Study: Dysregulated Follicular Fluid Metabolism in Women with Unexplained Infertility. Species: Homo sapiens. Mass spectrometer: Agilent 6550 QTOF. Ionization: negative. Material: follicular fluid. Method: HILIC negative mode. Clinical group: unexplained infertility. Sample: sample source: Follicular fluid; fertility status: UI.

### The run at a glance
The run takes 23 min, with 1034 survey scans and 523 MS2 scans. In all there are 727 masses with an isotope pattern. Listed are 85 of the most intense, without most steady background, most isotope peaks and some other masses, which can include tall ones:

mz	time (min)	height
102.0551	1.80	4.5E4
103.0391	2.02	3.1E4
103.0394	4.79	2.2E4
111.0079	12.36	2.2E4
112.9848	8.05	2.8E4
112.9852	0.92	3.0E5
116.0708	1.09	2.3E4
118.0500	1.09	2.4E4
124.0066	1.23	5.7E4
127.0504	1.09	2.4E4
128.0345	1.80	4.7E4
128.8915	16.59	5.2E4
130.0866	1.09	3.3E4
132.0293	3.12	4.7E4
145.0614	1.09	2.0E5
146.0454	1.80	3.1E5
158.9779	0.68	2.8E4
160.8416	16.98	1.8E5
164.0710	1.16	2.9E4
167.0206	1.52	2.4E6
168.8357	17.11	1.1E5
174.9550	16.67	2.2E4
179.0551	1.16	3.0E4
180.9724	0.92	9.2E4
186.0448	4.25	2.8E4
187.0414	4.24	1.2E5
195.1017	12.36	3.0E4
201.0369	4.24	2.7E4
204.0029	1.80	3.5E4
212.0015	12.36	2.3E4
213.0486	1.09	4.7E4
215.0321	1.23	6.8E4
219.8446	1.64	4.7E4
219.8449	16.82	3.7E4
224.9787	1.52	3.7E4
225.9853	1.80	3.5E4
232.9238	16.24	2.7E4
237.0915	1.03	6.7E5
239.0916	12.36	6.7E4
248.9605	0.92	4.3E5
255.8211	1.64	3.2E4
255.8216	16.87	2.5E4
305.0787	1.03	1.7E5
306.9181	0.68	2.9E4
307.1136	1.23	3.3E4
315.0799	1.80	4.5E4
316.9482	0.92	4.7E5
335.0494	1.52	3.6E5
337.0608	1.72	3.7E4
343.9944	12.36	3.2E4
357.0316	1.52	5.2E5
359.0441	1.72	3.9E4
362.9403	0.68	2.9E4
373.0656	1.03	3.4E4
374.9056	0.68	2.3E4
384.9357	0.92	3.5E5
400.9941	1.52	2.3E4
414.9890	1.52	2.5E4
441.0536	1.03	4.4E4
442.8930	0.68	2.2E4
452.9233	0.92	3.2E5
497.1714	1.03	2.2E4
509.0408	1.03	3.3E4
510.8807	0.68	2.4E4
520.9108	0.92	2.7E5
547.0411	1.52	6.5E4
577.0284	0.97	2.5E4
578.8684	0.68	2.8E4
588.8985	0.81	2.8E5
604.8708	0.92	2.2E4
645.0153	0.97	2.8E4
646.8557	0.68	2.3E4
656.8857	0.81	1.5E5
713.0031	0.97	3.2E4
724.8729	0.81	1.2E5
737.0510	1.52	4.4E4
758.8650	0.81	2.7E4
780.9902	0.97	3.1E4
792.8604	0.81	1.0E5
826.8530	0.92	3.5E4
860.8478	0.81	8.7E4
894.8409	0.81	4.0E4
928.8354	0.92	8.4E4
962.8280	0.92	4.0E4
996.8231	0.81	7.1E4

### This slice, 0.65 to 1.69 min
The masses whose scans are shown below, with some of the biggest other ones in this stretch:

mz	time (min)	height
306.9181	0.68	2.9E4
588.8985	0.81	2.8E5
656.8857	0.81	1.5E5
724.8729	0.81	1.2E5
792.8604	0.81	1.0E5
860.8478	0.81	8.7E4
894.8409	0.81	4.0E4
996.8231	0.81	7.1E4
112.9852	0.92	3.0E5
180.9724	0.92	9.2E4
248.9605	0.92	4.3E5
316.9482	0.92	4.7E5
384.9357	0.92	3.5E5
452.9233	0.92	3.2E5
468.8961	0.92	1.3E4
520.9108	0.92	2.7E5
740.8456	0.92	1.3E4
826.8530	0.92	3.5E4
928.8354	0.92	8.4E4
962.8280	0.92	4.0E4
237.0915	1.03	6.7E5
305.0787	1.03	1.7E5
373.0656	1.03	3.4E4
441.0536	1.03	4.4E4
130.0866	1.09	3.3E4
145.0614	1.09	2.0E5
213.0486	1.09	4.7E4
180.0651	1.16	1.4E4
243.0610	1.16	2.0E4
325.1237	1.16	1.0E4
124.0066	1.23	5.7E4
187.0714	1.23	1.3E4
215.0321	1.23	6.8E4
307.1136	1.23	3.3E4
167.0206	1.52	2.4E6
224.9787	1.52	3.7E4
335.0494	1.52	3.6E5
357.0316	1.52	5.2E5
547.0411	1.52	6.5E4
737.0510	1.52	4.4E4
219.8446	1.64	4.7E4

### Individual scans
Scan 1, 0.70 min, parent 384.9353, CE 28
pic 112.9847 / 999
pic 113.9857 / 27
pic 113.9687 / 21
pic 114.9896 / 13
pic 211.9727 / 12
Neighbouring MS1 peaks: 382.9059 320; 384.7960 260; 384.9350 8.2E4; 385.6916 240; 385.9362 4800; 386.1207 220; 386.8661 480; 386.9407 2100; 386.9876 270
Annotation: Likely salt cluster ion: C6O6F9Na2-. A better scan would help confirm this.

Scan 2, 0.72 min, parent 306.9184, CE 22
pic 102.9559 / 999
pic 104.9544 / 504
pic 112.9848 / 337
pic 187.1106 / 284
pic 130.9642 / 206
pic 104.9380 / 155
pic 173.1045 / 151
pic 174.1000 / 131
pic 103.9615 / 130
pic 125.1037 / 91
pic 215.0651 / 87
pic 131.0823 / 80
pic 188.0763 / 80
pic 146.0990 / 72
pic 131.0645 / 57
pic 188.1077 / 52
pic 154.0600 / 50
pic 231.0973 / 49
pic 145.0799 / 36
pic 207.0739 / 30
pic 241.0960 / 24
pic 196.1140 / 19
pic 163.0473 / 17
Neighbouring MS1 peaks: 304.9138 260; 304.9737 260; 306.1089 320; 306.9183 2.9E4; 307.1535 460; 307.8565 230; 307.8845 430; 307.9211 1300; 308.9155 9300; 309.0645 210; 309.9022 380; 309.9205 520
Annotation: Likely inorganic or metal-containing ion. A better scan would help confirm this.

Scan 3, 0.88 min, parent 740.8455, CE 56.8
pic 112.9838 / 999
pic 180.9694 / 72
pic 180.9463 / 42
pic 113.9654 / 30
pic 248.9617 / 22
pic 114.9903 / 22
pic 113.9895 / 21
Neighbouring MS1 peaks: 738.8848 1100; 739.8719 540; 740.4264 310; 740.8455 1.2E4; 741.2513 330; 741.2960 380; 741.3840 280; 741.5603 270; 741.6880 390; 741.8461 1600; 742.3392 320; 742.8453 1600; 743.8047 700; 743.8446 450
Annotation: Likely salt cluster ion: C11H11O22Na9K-.

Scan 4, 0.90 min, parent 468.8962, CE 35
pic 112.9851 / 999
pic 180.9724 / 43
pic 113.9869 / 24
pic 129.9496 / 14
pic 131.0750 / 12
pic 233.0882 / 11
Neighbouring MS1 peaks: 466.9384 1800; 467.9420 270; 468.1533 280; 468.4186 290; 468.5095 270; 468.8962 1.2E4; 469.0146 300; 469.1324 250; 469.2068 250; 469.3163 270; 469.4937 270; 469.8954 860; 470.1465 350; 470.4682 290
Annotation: Likely salt cluster ion: C7H3O10F6Na3K-.

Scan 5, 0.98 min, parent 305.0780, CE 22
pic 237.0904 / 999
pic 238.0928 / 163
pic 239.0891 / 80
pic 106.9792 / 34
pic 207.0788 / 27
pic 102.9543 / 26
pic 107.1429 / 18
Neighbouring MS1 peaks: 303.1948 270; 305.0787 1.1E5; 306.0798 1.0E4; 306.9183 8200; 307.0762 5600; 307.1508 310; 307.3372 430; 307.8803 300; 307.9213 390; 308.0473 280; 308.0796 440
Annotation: Ion C9H18N2NaO6S-, likely [M-H+HCOONa]- of C8H18N2O4S; structure open. This ion alone may not settle the call.
Peaks:
237.0904 C8H17N2O4S- (CHNaO2 lost)

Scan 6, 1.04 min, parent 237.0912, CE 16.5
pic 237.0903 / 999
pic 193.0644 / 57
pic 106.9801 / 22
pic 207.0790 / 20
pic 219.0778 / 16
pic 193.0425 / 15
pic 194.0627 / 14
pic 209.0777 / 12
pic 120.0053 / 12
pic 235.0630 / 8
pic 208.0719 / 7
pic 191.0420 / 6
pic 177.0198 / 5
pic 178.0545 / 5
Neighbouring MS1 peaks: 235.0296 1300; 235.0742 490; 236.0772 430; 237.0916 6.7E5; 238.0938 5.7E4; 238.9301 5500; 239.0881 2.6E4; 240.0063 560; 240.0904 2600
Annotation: Elutes with scan 5, and the two masses fit one molecule, C8H18N2O4S, as [M-H+HCOONa]- there and [M-H]- here. So this ion is probably C8H17N2O4S-.
Peaks:
106.9801 C2H3O3S-
193.0644 C6H13N2O3S- (C2H4O lost)
207.0790 C7H15N2O3S- (CH2O lost)
219.0778 C8H15N2O3S- (H2O lost)
237.0903 C8H17N2O4S- (precursor)
Possible structures for C8H18N2O4S [M-H]- (probability):
4-(2-Hydroxyethyl)-1-piperazineethanesulfonic acid, O=S(=O)(O)CCN1CCN(CCO)CC1, p=0.32
something else, p=0.68

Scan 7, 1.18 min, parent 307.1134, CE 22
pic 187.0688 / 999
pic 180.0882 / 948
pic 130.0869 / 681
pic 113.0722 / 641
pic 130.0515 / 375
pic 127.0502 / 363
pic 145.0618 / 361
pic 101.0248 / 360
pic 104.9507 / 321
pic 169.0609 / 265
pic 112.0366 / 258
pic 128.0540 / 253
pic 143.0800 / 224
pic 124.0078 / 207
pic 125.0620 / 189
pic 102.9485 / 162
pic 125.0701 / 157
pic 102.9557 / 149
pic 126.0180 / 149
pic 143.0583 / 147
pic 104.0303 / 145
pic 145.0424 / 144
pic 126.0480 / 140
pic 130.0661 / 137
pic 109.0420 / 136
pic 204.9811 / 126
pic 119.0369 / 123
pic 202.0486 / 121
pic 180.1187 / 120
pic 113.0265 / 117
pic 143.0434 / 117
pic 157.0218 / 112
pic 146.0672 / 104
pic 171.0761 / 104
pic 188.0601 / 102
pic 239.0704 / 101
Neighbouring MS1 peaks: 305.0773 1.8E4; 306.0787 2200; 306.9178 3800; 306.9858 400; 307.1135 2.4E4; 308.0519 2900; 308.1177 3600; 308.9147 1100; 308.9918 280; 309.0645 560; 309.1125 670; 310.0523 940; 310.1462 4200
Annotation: Precursor loses C6H10O5 to 145.0618, C6H12O6 to 127.0502.

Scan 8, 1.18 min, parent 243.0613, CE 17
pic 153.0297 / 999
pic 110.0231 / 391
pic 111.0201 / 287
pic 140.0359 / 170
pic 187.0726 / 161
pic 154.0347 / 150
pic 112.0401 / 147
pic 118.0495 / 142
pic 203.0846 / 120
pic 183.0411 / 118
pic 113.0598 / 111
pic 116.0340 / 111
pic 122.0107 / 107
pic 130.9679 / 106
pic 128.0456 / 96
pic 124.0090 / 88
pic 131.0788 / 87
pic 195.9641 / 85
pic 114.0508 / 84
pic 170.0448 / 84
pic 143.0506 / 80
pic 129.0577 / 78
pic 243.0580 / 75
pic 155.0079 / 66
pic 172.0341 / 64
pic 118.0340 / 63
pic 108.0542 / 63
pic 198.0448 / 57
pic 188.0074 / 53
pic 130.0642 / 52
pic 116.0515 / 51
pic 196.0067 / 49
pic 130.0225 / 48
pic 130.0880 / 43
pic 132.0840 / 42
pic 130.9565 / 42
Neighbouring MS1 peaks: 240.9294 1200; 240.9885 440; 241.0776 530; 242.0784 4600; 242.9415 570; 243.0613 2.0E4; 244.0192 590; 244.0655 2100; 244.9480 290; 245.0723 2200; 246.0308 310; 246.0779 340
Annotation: Composition C9H11N2O6-; not identified further.
Peaks:
110.0231 C5H4NO2-
112.0401 C5H6NO2-
113.0598 C6H9O2-
116.0340 C4H6NO3-
118.0495 C4H8NO3-
153.0297 C6H5N2O3- (C3H6O3 lost)
155.0079 C5H3N2O4- (C4H8O2 lost)
170.0448 C7H8NO4- (C2H3NO2 lost)
243.0580 C9H11N2O6- (precursor)

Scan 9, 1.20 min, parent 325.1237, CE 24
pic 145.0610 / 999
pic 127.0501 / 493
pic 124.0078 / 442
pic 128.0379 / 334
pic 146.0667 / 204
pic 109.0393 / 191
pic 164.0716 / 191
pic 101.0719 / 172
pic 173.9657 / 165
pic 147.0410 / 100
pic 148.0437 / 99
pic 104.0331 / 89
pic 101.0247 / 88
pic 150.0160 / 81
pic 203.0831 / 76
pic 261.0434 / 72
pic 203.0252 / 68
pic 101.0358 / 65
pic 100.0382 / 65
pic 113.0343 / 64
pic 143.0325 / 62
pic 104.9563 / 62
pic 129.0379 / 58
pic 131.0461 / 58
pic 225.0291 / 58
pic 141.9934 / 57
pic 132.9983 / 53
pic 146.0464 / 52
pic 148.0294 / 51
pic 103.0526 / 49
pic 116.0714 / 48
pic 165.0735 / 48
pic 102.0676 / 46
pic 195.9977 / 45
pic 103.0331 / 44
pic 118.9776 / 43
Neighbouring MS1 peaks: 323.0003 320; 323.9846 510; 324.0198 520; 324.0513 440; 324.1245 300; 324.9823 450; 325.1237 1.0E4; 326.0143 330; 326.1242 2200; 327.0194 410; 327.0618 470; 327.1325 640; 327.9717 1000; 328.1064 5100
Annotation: Precursor loses C6H12O6 to 145.0610.

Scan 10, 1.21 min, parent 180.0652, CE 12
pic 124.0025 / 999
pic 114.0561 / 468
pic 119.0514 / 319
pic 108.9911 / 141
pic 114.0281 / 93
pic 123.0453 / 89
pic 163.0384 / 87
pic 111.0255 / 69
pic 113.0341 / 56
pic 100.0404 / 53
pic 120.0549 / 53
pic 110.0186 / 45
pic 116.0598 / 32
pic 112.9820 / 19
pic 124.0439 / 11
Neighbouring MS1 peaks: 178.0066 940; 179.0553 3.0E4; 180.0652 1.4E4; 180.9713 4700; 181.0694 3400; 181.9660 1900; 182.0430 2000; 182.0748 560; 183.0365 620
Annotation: Composition C9H10NO3-; not identified further.
Peaks:
100.0404 C4H6NO2- (C5H4O lost)
114.0561 C5H8NO2- (C4H2O lost)
163.0384 C9H7O3- (NH3 lost)
Possible structures for C9H11NO3 [M-H]- (probability):
Tyrosine, NC(Cc1ccc(O)cc1)C(=O)O, p=0.15
o-Tyrosine, NC(Cc1ccccc1O)C(=O)O, p=0.07
N-hydroxy-3-(4-hydroxyphenyl)propanamide, O=C(CCc1ccc(O)cc1)NO, p=0.04
something else, p=0.74

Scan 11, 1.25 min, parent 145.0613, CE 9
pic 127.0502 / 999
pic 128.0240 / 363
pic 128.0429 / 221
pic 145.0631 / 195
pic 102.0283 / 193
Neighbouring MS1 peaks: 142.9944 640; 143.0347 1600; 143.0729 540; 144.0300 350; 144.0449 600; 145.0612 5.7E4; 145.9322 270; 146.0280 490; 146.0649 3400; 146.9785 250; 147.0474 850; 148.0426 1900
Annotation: Ion C5H9N2O3-, likely [M-H]- of C5H10N2O3; structure open.
Peaks:
127.0502 C5H7N2O2- (H2O lost)
Possible structures for C5H10N2O3 [M-H]- (probability):
Glutamine, NC(=O)CCC(N)C(=O)O, p=0.26
something else, p=0.74

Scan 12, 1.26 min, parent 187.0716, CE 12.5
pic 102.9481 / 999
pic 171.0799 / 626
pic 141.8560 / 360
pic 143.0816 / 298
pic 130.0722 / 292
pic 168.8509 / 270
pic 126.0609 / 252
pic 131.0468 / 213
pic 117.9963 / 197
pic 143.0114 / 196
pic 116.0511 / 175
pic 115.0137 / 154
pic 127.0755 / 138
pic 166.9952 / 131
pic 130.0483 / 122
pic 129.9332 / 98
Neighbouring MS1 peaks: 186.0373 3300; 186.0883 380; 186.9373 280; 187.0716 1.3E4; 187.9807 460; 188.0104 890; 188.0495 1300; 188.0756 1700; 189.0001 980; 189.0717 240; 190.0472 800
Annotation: Best ion formula, uncertain: C7H11N2O4-. A better scan would help confirm this. Some main peaks are unassigned, so the spectrum may be mixed.

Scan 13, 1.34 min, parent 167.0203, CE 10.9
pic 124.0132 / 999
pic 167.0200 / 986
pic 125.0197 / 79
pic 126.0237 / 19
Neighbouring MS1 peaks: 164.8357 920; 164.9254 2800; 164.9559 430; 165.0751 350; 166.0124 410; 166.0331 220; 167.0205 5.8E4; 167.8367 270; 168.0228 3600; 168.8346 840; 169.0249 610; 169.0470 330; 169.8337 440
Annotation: Composition C5H3N4O3-; not identified further. A better scan would help confirm this. Some main peaks are unassigned, so the spectrum may be mixed.

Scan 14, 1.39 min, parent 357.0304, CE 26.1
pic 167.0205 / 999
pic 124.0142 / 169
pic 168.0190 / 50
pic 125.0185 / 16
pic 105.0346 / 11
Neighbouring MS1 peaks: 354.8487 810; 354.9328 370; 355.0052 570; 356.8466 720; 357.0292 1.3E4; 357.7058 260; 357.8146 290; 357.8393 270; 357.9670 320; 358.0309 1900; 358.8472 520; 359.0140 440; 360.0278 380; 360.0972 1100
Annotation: Appears at about the same time as scan 13, and together they fit one molecule, C5H4N4O3, as [M-H]- there and [2M+Na-2H]- here. The ion is then C10H6N8NaO6-.
Peaks:
124.0142 C4H2N3O2-

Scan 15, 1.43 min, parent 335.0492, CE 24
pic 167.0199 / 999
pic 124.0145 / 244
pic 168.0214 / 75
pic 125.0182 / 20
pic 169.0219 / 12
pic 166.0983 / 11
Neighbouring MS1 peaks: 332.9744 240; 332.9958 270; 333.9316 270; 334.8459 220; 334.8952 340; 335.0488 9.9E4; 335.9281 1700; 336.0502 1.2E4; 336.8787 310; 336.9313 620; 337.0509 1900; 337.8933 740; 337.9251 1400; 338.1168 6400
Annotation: Appears at about the same time as scan 13, and the two masses fit one molecule, C5H4N4O3, as [M-H]- there and [2M-H]- here. So this ion is probably C10H7N8O6-.
Peaks:
124.0145 C4H2N3O2-
167.0199 C5H3N4O3-

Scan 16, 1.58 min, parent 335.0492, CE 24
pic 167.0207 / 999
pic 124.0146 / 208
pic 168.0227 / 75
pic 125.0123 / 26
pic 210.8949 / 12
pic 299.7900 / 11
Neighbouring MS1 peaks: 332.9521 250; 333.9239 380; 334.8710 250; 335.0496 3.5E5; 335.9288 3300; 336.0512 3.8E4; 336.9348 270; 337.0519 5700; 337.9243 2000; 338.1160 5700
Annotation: This mass peaks at the same time as that of scan 13, and together they fit one molecule, C5H4N4O3, as [M-H]- there and [2M-H]- here. The ion is then C10H7N8O6-.
Peaks:
124.0146 C4H2N3O2-

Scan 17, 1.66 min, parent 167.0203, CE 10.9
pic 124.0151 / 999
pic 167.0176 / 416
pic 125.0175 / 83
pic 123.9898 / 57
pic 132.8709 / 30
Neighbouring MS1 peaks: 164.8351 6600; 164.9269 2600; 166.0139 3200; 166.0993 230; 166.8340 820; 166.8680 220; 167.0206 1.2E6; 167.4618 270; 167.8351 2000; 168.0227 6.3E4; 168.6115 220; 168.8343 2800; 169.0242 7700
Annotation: Ion C5H3N4O3-, likely [M-H]- of C5H4N4O3; structure open.
Peaks:
124.0151 C4H2N3O2- (HNCO lost)
Possible structures for C5H4N4O3 [M-H]- (probability):
Uric acid, O=c1[nH]c(=O)c2[nH]c(O)nc2[nH]1, p=0.21
something else, p=0.79

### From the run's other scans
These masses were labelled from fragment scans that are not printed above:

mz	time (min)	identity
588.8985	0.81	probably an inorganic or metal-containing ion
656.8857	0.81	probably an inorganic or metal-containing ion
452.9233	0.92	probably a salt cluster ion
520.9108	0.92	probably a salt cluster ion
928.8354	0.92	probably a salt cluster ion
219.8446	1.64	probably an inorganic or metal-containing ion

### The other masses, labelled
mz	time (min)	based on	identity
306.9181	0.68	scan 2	probably an inorganic or metal-containing ion
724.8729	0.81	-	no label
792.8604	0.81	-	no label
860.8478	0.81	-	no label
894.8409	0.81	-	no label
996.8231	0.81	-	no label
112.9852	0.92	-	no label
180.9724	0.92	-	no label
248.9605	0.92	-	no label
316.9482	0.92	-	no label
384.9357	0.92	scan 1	probably a salt cluster ion
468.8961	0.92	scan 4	probably a salt cluster ion
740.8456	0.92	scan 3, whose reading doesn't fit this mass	no label
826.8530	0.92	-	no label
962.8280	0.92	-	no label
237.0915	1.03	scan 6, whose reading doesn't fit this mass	no label
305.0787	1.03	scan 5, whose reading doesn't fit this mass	no label
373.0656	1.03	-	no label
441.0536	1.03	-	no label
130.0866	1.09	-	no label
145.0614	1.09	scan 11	probably C5H10N2O3 [M-H]-
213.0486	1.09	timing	probably [M-H+HCOONa]- of the molecule that gives 145.0614 (C5H10N2O3)
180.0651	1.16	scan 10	C9H10NO3-
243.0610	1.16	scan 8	C9H11N2O6-
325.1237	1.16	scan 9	no label
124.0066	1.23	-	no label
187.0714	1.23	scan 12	tentatively C7H11N2O4- (the spectrum may be mixed)
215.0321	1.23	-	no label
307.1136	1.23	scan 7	no label
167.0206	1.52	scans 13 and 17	probably C5H4N4O3 [M-H]-
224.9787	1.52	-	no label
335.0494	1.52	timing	probably [2M-H]- of the molecule that gives 167.0206 (C5H4N4O3)
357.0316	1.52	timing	probably [2M+Na-2H]- of the molecule that gives 167.0206 (C5H4N4O3)
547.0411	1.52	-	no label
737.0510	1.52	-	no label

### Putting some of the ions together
- At 1.09 min, 2 masses probably come from one molecule, C5H10N2O3: 145.0614 [M-H]- and 213.0486 [M-H+HCOONa]-.
- At 1.52 min, 3 masses probably come from one molecule, C5H4N4O3: 167.0206 [M-H]-, 335.0494 [2M-H]- and 357.0316 [2M+Na-2H]-.